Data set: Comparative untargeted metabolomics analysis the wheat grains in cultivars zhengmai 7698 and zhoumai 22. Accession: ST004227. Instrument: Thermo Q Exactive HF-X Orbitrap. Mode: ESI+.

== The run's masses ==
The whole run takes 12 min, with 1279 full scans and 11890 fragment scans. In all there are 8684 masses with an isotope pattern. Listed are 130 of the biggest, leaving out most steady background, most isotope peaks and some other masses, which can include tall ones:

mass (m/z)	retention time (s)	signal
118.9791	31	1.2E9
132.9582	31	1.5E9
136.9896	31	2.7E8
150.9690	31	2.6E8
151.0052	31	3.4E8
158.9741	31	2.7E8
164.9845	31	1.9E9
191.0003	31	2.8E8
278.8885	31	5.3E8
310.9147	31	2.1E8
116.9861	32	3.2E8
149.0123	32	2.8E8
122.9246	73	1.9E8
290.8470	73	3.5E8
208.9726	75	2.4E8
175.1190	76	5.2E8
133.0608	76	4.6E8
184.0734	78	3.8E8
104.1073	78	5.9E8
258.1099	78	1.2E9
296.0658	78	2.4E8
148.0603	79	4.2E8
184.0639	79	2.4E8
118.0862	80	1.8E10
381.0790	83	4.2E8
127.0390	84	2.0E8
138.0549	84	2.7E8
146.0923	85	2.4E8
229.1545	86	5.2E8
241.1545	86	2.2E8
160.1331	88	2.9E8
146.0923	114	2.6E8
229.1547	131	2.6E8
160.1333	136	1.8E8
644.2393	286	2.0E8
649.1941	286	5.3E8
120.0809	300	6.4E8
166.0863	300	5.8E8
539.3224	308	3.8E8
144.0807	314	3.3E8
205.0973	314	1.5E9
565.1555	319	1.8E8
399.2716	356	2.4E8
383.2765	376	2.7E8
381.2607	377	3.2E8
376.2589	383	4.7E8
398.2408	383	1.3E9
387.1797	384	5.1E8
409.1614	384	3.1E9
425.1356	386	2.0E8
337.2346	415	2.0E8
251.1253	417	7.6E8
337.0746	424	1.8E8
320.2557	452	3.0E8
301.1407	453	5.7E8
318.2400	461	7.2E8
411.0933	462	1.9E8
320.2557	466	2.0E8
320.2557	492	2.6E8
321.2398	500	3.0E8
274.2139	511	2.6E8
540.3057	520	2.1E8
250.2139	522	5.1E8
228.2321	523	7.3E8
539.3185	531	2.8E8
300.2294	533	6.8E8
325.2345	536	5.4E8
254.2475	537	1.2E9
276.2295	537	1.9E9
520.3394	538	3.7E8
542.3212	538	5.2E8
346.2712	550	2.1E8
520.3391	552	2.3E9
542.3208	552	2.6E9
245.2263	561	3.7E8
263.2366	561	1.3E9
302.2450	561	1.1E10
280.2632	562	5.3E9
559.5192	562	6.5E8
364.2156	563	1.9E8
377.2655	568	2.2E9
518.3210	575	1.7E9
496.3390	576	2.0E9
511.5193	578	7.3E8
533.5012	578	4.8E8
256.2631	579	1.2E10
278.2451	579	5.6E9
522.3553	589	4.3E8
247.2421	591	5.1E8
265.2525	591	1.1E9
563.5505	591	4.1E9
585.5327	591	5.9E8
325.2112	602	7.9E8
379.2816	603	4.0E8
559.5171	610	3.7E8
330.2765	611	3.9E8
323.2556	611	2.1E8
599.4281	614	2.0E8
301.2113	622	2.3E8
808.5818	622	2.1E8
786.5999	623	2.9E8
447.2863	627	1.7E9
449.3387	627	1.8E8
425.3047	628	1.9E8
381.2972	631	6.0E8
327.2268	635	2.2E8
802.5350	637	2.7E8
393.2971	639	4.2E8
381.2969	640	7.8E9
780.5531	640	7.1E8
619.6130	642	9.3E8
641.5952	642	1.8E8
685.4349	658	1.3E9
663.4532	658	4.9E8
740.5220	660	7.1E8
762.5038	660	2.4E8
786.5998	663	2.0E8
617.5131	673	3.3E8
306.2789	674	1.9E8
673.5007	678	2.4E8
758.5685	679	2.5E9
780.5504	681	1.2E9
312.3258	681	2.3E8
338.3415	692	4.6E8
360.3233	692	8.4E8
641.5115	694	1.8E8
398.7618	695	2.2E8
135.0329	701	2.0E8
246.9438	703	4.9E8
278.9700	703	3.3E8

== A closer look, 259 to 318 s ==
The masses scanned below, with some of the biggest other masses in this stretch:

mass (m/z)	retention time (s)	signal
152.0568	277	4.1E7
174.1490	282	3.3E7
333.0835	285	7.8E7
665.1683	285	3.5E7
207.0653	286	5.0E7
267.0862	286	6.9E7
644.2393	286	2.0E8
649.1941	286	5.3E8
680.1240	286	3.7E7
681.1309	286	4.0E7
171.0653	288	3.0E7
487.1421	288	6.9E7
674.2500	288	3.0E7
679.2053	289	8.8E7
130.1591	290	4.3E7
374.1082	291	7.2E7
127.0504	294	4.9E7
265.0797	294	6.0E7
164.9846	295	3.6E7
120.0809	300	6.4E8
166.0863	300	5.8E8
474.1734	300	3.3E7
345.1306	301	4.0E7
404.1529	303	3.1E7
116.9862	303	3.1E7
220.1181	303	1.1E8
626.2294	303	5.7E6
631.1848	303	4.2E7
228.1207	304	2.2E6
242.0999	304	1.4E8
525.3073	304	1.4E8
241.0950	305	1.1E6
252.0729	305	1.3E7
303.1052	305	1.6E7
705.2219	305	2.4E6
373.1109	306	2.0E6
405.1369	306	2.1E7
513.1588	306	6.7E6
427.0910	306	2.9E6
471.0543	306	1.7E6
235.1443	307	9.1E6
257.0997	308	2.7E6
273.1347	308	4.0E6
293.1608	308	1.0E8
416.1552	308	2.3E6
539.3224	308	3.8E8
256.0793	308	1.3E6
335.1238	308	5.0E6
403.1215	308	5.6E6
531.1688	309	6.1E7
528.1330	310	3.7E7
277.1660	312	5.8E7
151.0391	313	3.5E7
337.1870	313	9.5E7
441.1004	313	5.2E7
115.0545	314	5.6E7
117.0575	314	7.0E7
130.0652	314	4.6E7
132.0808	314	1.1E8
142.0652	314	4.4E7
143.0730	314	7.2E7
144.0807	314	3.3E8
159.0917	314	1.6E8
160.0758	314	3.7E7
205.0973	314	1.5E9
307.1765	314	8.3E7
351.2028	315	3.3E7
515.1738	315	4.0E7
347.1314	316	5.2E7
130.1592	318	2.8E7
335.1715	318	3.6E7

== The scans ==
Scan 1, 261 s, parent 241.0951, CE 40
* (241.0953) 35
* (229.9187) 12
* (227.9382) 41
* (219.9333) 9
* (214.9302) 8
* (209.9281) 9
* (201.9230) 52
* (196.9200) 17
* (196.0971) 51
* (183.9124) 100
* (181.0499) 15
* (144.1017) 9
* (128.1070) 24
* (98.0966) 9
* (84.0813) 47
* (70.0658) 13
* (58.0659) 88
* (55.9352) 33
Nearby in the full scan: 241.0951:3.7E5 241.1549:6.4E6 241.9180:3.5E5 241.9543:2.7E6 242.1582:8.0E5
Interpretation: Fragments with one fitting formula: 98.0966 C6H12N+, 84.0813 C5H10N+, 70.0658 C4H8N+, 58.0659 C3H8N+. Possible markers: 84.0813 (lysine or pipecolate immonium). The spectrum may be mixed.

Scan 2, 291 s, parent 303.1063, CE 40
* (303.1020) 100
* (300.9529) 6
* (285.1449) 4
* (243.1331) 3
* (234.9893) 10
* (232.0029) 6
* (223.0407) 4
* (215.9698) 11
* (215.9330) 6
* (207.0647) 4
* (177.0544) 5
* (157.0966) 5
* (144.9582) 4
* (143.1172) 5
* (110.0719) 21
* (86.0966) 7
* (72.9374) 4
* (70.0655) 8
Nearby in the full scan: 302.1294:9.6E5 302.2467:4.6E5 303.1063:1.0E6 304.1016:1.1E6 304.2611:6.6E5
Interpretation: Fragments with one fitting formula: 86.0966 C5H12N+, 70.0655 C4H8N+. Possible markers: 86.0966 (leucine or isoleucine immonium), 70.0655 (proline immonium).

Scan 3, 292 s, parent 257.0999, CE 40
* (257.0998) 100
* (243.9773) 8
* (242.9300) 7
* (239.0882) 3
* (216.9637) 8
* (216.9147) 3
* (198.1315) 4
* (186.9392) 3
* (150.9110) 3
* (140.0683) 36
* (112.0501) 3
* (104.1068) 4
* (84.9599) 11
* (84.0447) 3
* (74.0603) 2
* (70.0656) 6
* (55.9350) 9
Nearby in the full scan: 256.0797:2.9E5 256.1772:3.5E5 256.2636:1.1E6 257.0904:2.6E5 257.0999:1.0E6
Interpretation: Fragments with one fitting formula: 112.0501 C4H6N3O+, 104.1068 C5H14NO+, 84.0447 C4H6NO+, 74.0603 C3H8NO+, 70.0656 C4H8N+. Possible markers: 70.0656 (proline immonium). The spectrum may be mixed.

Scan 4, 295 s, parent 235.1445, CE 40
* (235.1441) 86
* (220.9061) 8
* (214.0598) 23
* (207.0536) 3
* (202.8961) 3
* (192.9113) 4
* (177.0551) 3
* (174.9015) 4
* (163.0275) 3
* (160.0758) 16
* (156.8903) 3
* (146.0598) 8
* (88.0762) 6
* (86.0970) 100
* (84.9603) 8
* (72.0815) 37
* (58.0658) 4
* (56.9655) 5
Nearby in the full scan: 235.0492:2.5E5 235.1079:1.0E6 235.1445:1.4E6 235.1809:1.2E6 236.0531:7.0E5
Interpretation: Tentatively CC(O)CNCCc1c[nH]c2ccc(O)cc12 or a related isomer (C13H18N2O2, [M+H]+). Confidence 0.57. The spectrum may be mixed.
Fragment ions:
- 72.0815: C4H10N+ (loss of C9H9NO2)
- 86.0970: C5H12N+ (loss of C8H7NO2)
- 88.0762: C4H10NO+ (loss of C9H9NO)
- 146.0598: C9H8NO+ (loss of C4H11NO)
- 160.0758: C10H10NO+ (loss of C3H9NO)
- 235.1441: precursor
Structure candidates for C13H18N2O2 [M+H]+, most likely first:
- CC(O)CNCCc1c[nH]c2ccc(O)cc12 0.13
- CC(CO)NCCc1c[nH]c2ccc(O)cc12 0.13
- other 0.74

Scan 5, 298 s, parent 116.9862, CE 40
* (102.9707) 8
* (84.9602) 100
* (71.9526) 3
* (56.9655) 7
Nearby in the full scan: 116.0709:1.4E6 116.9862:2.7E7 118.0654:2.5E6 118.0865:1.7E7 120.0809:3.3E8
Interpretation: Likely inorganic or metal-containing ion. Confidence 0.80.

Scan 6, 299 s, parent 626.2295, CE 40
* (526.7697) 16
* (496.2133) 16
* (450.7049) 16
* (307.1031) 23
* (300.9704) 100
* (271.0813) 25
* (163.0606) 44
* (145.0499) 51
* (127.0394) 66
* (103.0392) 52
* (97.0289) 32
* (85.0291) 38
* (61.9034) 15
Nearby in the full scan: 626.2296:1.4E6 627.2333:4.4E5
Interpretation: Ion formula C25H40NO17+; adduct and structure open. Confidence 1.00. Class: Saccharolipids.
Fragment ions:
- 85.0291: C4H5O2+
- 97.0289: C5H5O2+
- 103.0392: C4H7O3+
- 127.0394: C6H7O3+
- 145.0499: C6H9O4+
- 163.0606: C6H11O5+
- 271.0813: C12H15O7+
- 307.1031: C12H19O9+

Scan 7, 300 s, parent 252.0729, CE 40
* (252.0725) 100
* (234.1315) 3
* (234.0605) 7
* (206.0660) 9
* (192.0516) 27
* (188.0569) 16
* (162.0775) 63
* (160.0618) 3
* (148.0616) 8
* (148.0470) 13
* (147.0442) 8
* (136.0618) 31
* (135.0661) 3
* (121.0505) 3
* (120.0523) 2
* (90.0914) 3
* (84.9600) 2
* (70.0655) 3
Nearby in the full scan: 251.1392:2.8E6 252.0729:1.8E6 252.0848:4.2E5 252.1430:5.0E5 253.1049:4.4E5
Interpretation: Ion formula C9H10N5O4+; adduct and structure open. Confidence 1.00. Class: Carboxylic acids and derivatives.
Fragment ions:
- 135.0661: C6H7N4+ (loss of C3H3NO4)
- 162.0775: C7H8N5+ (loss of C2H2O4)
- 188.0569: C8H6N5O+ (loss of CH2O2 + H2O)
- 192.0516: C7H6N5O2+ (loss of C2H4O2)

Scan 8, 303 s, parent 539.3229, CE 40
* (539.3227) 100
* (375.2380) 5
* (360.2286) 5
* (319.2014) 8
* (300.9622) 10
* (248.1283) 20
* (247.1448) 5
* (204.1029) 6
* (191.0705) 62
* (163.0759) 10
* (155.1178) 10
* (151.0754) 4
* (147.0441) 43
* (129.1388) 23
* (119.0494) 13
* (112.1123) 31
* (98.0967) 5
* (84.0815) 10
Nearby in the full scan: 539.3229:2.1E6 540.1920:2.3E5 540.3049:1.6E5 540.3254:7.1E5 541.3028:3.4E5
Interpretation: Ion C30H43N4O5+, likely [M+H]+ of C30H42N4O5; structure open. Confidence 0.94.
Fragment ions:
- 84.0815: C5H10N+
- 98.0967: C6H12N+
- 112.1123: C7H14N+
- 119.0494: C8H7O+
- 129.1388: C7H17N2+
- 147.0441: C9H7O2+
- 151.0754: C9H11O2+
- 155.1178: C8H15N2O+
- 163.0759: C10H11O2+
- 191.0705: C11H11O3+
- 204.1029: C12H14NO2+
- 247.1448: C14H19N2O2+
- 248.1283: C14H18NO3+
- 319.2014: C18H27N2O3+
- 360.2286: C20H30N3O3+ (loss of C10H13NO2)
- 539.3227: precursor
Structure candidates for C30H42N4O5 [M+H]+, most likely first:
- COc1ccc(C=CC(=O)N2CCCCNCCCNC(c3ccc(O)cc3)CC(=O)NCCC2)cc1OC (in silico) 0.13
- other 0.87

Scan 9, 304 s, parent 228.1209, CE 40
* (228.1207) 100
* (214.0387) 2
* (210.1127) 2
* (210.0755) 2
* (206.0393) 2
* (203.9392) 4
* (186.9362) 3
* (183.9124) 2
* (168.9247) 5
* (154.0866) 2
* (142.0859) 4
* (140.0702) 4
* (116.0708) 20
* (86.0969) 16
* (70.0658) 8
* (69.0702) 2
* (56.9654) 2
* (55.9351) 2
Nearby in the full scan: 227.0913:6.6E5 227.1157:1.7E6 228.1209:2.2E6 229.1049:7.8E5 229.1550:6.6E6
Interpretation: Fragments with one fitting formula: 154.0866 C8H12NO2+, 116.0708 C5H10NO2+, 86.0969 C5H12N+, 70.0658 C4H8N+, 69.0702 C5H9+. Possible markers: 86.0969 (leucine or isoleucine immonium), 70.0658 (proline immonium).

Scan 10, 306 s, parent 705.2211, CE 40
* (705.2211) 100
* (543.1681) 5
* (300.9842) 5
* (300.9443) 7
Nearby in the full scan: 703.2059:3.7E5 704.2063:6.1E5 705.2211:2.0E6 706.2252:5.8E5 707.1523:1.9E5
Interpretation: Ion formula probably C28H42NaO19+. Confidence 0.53.
Fragment ions:
- 543.1681: C22H32NaO14+ (loss of C6H10O5)
- 705.2211: precursor

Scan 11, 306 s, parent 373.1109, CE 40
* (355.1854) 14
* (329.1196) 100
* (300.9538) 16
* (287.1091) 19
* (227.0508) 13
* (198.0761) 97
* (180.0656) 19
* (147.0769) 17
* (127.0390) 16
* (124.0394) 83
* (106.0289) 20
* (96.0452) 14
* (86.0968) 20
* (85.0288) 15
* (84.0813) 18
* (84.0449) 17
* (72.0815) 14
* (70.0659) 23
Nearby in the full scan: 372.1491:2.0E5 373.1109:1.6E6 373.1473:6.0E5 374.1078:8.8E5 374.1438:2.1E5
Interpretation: Fragments with one fitting formula: 147.0769 C5H11N2O3+, 96.0452 C5H6NO+, 86.0968 C5H12N+, 85.0288 C4H5O2+, 84.0813 C5H10N+, 84.0449 C4H6NO+, 72.0815 C4H10N+, 70.0659 C4H8N+. Possible markers: 86.0968 (leucine or isoleucine immonium), 84.0813 (lysine or pipecolate immonium), 84.0449 (glutamate or glutamine fragment).

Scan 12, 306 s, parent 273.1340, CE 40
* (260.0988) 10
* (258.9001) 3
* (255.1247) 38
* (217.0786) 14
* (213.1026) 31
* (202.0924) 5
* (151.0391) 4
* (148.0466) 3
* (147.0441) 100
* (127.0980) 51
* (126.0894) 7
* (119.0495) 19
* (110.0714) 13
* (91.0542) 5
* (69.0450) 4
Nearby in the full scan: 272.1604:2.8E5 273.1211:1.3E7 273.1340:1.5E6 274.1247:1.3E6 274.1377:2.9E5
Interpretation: Ion C14H17N4O2+, likely [M+H]+ of C14H16N4O2; structure open. Confidence 0.97. Class: Cinnamic acids and derivatives.
Fragment ions:
- 91.0542: C7H7+ (loss of C7H10N4O2)
- 110.0714: C5H8N3+ (loss of C9H9NO2)
- 119.0495: C8H7O+ (loss of C6H10N4O)
- 127.0980: C5H11N4+ (loss of C9H6O2)
- 147.0441: C9H7O2+ (loss of C5H10N4)
- 213.1026: C13H13N2O+ (loss of CH4N2O)
- 255.1247: C14H15N4O+ (loss of H2O)

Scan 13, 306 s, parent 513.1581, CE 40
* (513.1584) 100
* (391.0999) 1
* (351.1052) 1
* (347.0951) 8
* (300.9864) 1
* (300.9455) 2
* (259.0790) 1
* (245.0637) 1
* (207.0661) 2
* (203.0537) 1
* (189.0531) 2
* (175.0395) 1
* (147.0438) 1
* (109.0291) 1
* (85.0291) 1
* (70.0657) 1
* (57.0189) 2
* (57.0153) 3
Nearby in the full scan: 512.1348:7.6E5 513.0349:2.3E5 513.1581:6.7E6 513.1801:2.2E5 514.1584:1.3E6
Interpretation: Ion formula probably C21H30NaO13+. Confidence 0.51.
Fragment ions:
- 85.0291: C4H5O2+
- 109.0291: C6H5O2+
- 147.0438: C9H7O2+
- 175.0395: C10H7O3+
- 189.0531: C9H10NaO3+
- 203.0537: C6H12NaO6+
- 207.0661: C11H11O4+
- 245.0637: C8H14NaO7+
- 259.0790: C9H16NaO7+
- 347.0951: C12H20NaO10+ (loss of C9H10O3)
- 351.1052: C15H20NaO8+ (loss of C6H10O5)
- 391.0999: C17H20NaO9+ (loss of C4H10O4)
- 513.1584: precursor

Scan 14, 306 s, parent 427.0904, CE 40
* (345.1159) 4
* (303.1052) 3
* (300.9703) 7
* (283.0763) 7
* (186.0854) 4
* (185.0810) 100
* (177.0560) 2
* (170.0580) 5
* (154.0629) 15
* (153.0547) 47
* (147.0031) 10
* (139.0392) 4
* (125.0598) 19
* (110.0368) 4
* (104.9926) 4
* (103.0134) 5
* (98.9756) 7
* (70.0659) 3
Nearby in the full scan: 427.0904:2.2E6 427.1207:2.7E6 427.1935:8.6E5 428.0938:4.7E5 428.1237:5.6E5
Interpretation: Ion formula probably C15H23O12S+. Confidence 0.68. The spectrum may be mixed.
Fragment ions:
- 98.9756: H3O4S+
- 125.0598: C7H9O2+
- 153.0547: C8H9O3+
- 154.0629: C8H10O3+•
- 185.0810: C9H13O4+
Structure candidates for C15H22O12S [M+H]+, most likely first:
- COc1cc(OC2OC(COS(=O)(=O)O)C(O)C(O)C2O)cc(OC)c1OC 0.09
- COc1cc(OC2OC(CO)C(OS(=O)(=O)O)C(O)C2O)cc(OC)c1OC (in silico) 0.03
- other 0.88

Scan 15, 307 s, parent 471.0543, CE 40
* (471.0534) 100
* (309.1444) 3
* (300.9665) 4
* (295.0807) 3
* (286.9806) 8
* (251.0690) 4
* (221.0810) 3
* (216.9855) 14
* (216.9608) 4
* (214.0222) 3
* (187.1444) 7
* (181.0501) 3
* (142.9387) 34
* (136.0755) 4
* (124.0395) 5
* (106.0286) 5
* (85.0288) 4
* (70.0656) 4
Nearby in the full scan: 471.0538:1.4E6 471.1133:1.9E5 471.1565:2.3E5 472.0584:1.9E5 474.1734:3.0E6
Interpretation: Fragments with one fitting formula: 124.0395 C6H6NO2+, 85.0288 C4H5O2+, 70.0656 C4H8N+.

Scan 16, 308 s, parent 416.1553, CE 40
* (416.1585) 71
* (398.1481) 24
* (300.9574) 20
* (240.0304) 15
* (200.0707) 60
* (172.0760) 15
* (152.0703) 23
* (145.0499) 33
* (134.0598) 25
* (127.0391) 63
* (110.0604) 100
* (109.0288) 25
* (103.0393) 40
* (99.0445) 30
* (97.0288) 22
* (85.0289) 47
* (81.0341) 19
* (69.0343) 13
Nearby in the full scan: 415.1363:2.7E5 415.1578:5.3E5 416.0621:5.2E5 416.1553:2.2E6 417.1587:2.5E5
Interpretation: Ion formula C18H26NO10+; adduct and structure open. Confidence 1.00. Class: Saccharolipids.
Fragment ions:
- 69.0343: C4H5O+
- 81.0341: C5H5O+
- 85.0289: C4H5O2+
- 97.0288: C5H5O2+
- 99.0445: C5H7O2+
- 103.0393: C4H7O3+
- 109.0288: C6H5O2+
- 110.0604: C6H8NO+
- 127.0391: C6H7O3+
- 134.0598: C8H8NO+
- 145.0499: C6H9O4+
- 152.0703: C8H10NO2+
- 172.0760: C11H10NO+
- 200.0707: C12H10NO2+
- 416.1585: precursor

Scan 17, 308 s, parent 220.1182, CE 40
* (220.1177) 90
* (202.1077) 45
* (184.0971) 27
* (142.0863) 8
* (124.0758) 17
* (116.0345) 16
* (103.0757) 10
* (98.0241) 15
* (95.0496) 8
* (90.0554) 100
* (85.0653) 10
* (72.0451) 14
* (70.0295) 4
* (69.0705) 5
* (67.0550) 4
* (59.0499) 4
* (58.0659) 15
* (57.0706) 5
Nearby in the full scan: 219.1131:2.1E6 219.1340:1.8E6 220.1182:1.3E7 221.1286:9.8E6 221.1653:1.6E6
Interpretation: Putatively pantothenic acid (C9H17NO5, [M+H]+): CC(C)(CO)C(O)C(=O)NCCC(=O)O Regioisomers cannot be ruled out by MS2. (Organic oxygen compounds / Organooxygen compounds).
Fragment ions:
- 57.0706: C4H9+ (loss of C5H9NO5)
- 59.0499: C3H7O+ (loss of C6H11NO4)
- 67.0550: C5H7+ (loss of C4H11NO5)
- 69.0705: C5H9+ (loss of C4H9NO5)
- 70.0295: C3H4NO+ (loss of C6H14O4)
- 72.0451: C3H6NO+ (loss of C6H12O4)
- 85.0653: C5H9O+ (loss of C4H9NO4)
- 90.0554: C3H8NO2+ (loss of C6H10O3)
- 95.0496: C6H7O+
- 98.0241: C4H4NO2+
- 103.0757: C5H11O2+ from *C(O)C(C)(C)CO
- 116.0345: C4H6NO3+ from *C(=O)NCCC(=O)O
- 124.0758: C7H10NO+
- 142.0863: C7H12NO2+ (loss of C2H6O3)
- 184.0971: C9H14NO3+ (loss of 2 H2O)
- 202.1077: C9H16NO4+ (loss of H2O)
- 220.1177: precursor

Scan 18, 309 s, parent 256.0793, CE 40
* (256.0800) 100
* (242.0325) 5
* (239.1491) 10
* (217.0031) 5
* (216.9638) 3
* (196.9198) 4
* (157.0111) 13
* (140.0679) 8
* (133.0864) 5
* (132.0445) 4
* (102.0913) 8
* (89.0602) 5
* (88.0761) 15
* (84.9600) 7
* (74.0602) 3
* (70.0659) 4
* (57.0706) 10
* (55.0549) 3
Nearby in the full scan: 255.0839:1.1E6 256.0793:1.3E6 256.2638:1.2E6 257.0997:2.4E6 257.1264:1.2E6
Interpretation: Ion C9H15NNaO6+, likely [M+Na]+ of C9H15NO6; structure open. Confidence 0.77. Class: Carboxylic acids and derivatives. This ion alone may not settle the call. The spectrum may be mixed.
Fragment ions:
- 55.0549: C4H7+
- 57.0706: C4H9+ (loss of C5H6NNaO6)
- 70.0659: C4H8N+ (loss of C5H7NaO6)
- 74.0602: C3H8NO+ (loss of C6H7NaO5)
- 88.0761: C4H10NO+ (loss of C5H5NaO5)
- 89.0602: C4H9O2+ (loss of C5H6NNaO4)
- 102.0913: C5H12NO+ (loss of C4H3NaO5)
- 132.0445: C8H6NO+
- 133.0864: C6H13O3+ (loss of C3H2NNaO3)
- 140.0679: C5H11NNaO2+ (loss of C4H4O4)
- 157.0111: C4H6NaO5+ (loss of C5H9NO)
- 256.0800: precursor

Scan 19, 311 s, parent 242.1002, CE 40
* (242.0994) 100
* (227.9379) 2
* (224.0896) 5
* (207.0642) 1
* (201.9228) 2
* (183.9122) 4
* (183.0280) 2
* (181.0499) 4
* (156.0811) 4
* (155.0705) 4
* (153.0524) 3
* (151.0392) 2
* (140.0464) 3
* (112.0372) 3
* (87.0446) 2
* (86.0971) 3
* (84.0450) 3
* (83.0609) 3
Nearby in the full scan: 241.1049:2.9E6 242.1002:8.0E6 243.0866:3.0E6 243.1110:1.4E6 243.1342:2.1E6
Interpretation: Appears at about the same time as scan 17, and the two masses fit one molecule, C9H17NO5, as [M+H]+ there and [M+Na]+ here. That would make the ion C9H17NNaO5+.
Fragment ions:
- 84.0450: C4H6NO+ (loss of C5H11NaO4)
- 86.0971: C5H12N+ (loss of C4H5NaO5)
- 87.0446: C4H7O2+ (loss of C5H10NNaO3)
- 112.0372: C3H7NNaO2+ (loss of C6H10O3)
- 140.0464: C7H8O3+•
- 151.0392: C8H7O3+
- 153.0524: C6H10NaO3+ (loss of C3H7NO2)
- 155.0705: C8H11O3+
- 224.0896: C9H15NNaO4+ (loss of H2O)
- 242.0994: precursor
Structure candidates for C9H17NO5 [M+Na]+, most likely first:
- pantothenic acid, CC(C)(CO)C(O)C(=O)NCCC(=O)O 0.25
- other 0.75

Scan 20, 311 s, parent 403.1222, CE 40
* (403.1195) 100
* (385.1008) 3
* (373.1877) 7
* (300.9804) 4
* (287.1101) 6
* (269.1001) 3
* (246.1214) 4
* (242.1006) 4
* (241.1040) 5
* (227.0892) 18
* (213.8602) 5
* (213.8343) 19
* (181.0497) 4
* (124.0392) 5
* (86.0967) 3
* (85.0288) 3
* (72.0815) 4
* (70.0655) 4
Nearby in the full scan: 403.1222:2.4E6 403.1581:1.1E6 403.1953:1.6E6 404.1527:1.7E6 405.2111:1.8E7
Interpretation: Fragments with one fitting formula: 86.0967 C5H12N+, 85.0288 C4H5O2+, 72.0815 C4H10N+, 70.0655 C4H8N+. Possible markers: 86.0967 (leucine or isoleucine immonium), 70.0655 (proline immonium). The spectrum may be mixed.

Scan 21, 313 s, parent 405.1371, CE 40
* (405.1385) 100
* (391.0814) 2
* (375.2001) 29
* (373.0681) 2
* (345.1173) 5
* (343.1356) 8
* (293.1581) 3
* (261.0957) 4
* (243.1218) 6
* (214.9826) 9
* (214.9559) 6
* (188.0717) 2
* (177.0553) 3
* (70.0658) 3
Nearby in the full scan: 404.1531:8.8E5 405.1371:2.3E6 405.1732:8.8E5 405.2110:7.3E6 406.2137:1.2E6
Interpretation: Fragments with one fitting formula: 70.0658 C4H8N+. The spectrum may be mixed.

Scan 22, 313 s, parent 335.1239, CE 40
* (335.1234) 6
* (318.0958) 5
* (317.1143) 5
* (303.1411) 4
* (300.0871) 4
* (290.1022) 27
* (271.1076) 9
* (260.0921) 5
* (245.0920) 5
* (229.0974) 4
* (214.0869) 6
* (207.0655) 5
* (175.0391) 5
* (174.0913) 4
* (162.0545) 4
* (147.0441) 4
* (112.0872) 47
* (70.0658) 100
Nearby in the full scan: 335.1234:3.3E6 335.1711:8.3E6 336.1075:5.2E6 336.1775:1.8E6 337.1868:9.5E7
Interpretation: Ion formula probably C16H19N2O6+. Confidence 0.63. The spectrum may be mixed.
Fragment ions:
- 70.0658: C4H8N+
- 147.0441: C9H7O2+ (loss of C7H12N2O4)
- 174.0913: C11H12NO+ (loss of C5H7NO5)
- 175.0391: C10H7O3+ (loss of C6H12N2O3)
- 207.0655: C11H11O4+ (loss of C5H8N2O2)
- 214.0869: C13H12NO2+ (loss of C3H7NO4)
- 245.0920: C13H13N2O3+ (loss of C3H6O3)
- 260.0921: C14H14NO4+ (loss of C2H5NO2)
- 271.1076: C15H15N2O3+ (loss of CH2O2 + H2O)
- 290.1022: C15H16NO5+ (loss of CH3NO)
- 300.0871: C16H14NO5+ (loss of H2O + NH3)
- 317.1143: C16H17N2O5+ (loss of H2O)
- 335.1234: precursor

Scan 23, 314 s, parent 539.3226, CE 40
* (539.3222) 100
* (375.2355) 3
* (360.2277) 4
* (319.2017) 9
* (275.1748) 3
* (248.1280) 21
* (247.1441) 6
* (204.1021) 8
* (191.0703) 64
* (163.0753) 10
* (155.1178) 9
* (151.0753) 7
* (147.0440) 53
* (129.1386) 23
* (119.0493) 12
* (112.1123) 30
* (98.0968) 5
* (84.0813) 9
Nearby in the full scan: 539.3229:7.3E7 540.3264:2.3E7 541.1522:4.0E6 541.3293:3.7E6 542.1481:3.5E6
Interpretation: Ion C30H43N4O5+, likely [M+H]+ of C30H42N4O5; structure open. Confidence 0.95.
Fragment ions:
- 84.0813: C5H10N+
- 98.0968: C6H12N+
- 112.1123: C7H14N+
- 119.0493: C8H7O+
- 129.1386: C7H17N2+
- 147.0440: C9H7O2+
- 151.0753: C9H11O2+
- 155.1178: C8H15N2O+
- 163.0753: C10H11O2+
- 191.0703: C11H11O3+
- 204.1021: C12H14NO2+
- 247.1441: C14H19N2O2+
- 248.1280: C14H18NO3+
- 319.2017: C18H27N2O3+
- 360.2277: C20H30N3O3+ (loss of C10H13NO2)
- 539.3222: precursor
Structure candidates for C30H42N4O5 [M+H]+, most likely first:
- COc1ccc(C=CC(=O)N2CCCCNCCCNC(c3ccc(O)cc3)CC(=O)NCCC2)cc1OC (in silico) 0.13
- other 0.87

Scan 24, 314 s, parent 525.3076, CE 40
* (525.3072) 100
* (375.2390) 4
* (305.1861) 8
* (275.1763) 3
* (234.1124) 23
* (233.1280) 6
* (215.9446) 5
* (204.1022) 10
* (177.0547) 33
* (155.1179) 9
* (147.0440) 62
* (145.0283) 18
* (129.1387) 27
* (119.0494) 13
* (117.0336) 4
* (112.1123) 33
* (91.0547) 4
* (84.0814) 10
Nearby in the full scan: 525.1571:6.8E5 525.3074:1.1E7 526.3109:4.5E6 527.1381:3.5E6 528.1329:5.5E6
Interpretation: Tentatively COc1cc(C=CC(=O)N(CCCNCCCCNCCCN)C(=O)C=Cc2ccc(O)cc2)ccc1O or a related isomer (C29H40N4O5, [M+H]+). Confidence 0.52.
Fragment ions:
- 84.0814: C5H10N+
- 91.0547: C7H7+
- 112.1123: C7H14N+
- 117.0336: C8H5O+
- 119.0494: C8H7O+
- 129.1387: C7H17N2+
- 145.0283: C9H5O2+
- 147.0440: C9H7O2+
- 155.1179: C8H15N2O+
- 177.0547: C10H9O3+
- 204.1022: C12H14NO2+
- 233.1280: C13H17N2O2+
- 234.1124: C13H16NO3+
- 275.1763: C16H23N2O2+
- 305.1861: C17H25N2O3+
- 375.2390: C20H31N4O3+ (loss of C9H10O2)
- 525.3072: precursor
Structure candidates for C29H40N4O5 [M+H]+, most likely first:
- COc1cc(C=CC(=O)N(CCCNCCCCNCCCN)C(=O)C=Cc2ccc(O)cc2)ccc1O 0.35
- other 0.65

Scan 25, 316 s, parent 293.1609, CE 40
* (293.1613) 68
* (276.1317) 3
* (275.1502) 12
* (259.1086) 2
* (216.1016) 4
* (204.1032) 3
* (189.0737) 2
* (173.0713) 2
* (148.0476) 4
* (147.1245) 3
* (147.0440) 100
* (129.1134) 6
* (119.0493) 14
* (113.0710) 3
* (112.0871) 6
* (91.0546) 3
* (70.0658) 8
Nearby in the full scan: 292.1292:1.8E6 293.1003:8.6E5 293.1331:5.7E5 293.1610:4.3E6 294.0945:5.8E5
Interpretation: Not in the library, but it fragments like Coumaroyl agmatine (NC(N)=NCCCCNC(=O)C=Cc1ccc(O)cc1) offset by +15.9949 = +O. Ion C14H21N4O3+, neutral C14H20N4O3. Treat the relationship as a lead only.
Fragment ions:
- 91.0546: C7H7+
- 119.0493: C8H7O+ (loss of C6H14N4O2)
- 147.0440: C9H7O2+ (loss of C5H14N4O)
- 147.1245: C5H15N4O+ (loss of C9H6O2)
- 293.1613: precursor

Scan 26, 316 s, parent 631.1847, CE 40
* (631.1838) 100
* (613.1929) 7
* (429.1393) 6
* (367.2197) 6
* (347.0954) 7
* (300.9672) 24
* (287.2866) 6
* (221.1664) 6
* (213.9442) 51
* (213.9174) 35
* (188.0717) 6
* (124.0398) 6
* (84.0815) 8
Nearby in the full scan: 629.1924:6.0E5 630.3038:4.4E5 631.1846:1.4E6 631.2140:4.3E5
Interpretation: Fragments with one fitting formula: 124.0398 C6H6NO2+, 84.0815 C5H10N+. Possible markers: 84.0815 (lysine or pipecolate immonium).

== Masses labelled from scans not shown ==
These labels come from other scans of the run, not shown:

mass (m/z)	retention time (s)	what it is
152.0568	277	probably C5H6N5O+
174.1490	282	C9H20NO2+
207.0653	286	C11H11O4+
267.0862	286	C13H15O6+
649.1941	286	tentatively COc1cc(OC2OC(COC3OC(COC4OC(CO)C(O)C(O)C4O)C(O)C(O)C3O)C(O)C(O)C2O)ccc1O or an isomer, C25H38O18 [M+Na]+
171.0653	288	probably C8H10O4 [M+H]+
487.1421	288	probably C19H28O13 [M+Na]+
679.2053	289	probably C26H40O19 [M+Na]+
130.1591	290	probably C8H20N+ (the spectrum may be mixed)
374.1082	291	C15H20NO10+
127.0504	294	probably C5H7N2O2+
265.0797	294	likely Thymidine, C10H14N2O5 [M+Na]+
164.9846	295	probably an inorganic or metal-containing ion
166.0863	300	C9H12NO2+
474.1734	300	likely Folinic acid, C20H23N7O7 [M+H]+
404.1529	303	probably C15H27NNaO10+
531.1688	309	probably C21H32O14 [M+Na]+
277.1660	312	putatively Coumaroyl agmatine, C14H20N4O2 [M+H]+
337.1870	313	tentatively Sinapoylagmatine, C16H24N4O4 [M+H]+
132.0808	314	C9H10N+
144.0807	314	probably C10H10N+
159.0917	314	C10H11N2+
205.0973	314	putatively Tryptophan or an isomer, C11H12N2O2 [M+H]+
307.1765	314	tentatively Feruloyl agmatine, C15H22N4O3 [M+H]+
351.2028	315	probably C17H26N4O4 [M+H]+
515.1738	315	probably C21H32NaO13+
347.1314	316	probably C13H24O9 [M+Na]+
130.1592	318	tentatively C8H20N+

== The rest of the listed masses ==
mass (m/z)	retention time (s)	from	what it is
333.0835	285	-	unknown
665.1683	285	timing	probably [M+K]+ of the molecule that gives 649.1941 (C25H38O18)
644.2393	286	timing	probably [M+NH4]+ of the molecule that gives 649.1941 (C25H38O18)
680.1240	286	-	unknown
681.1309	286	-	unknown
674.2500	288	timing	probably [M+NH4]+ of the molecule that gives 679.2053 (C26H40O19)
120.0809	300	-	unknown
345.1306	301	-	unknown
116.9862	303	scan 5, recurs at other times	probably an inorganic or metal-containing ion (perhaps background, or a peak's tail)
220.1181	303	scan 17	putatively pantothenic acid, C9H17NO5 [M+H]+
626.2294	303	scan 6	C25H40NO17+
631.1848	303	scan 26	unknown
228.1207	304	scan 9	unknown
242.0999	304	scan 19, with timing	probably [M+Na]+ of the molecule that gives 220.1181 (putatively pantothenic acid)
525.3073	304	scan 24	tentatively COc1cc(C=CC(=O)N(CCCNCCCCNCCCN)C(=O)C=Cc2ccc(O)cc2)ccc1O or an isomer, C29H40N4O5 [M+H]+
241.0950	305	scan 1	unknown
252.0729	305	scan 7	C9H10N5O4+
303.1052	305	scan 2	unknown
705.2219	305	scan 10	tentatively C28H42NaO19+
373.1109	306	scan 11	unknown
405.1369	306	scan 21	unknown
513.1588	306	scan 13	tentatively C21H30NaO13+
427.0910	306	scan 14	tentatively C15H23O12S+ (the spectrum may be mixed)
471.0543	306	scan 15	unknown
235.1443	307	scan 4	tentatively CC(O)CNCCc1c[nH]c2ccc(O)cc12 or an isomer, C13H18N2O2 [M+H]+ (the spectrum may be mixed)
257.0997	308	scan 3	unknown
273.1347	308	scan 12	probably C14H16N4O2 [M+H]+
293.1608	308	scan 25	C14H21N4O3+
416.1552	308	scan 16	C18H26NO10+
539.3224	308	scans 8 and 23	probably C30H42N4O5 [M+H]+
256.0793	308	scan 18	probably C9H15NO6 [M+Na]+ (the spectrum may be mixed)
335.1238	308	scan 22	tentatively C16H19N2O6+ (the spectrum may be mixed)
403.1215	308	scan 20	unknown
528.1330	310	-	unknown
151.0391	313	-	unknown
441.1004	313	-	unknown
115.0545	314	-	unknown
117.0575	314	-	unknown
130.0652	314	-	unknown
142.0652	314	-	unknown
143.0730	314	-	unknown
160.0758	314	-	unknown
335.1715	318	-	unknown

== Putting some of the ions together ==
- At 286 s, 3 masses probably come from one molecule, tentatively COc1cc(OC2OC(COC3OC(COC4OC(CO)C(O)C(O)C4O)C(O)C(O)C3O)C(O)C(O)C2O)ccc1O or an isomer (C25H38O18): 649.1941 [M+Na]+, 644.2393 [M+NH4]+ and 665.1683 [M+K]+.
- At 289 s, 2 masses probably come from one molecule, C26H40O19: 679.2053 [M+Na]+ and 674.2500 [M+NH4]+.
- At 303 s, 2 masses probably come from one molecule, putatively pantothenic acid (C9H17NO5): 220.1181 [M+H]+ and 242.0999 [M+Na]+.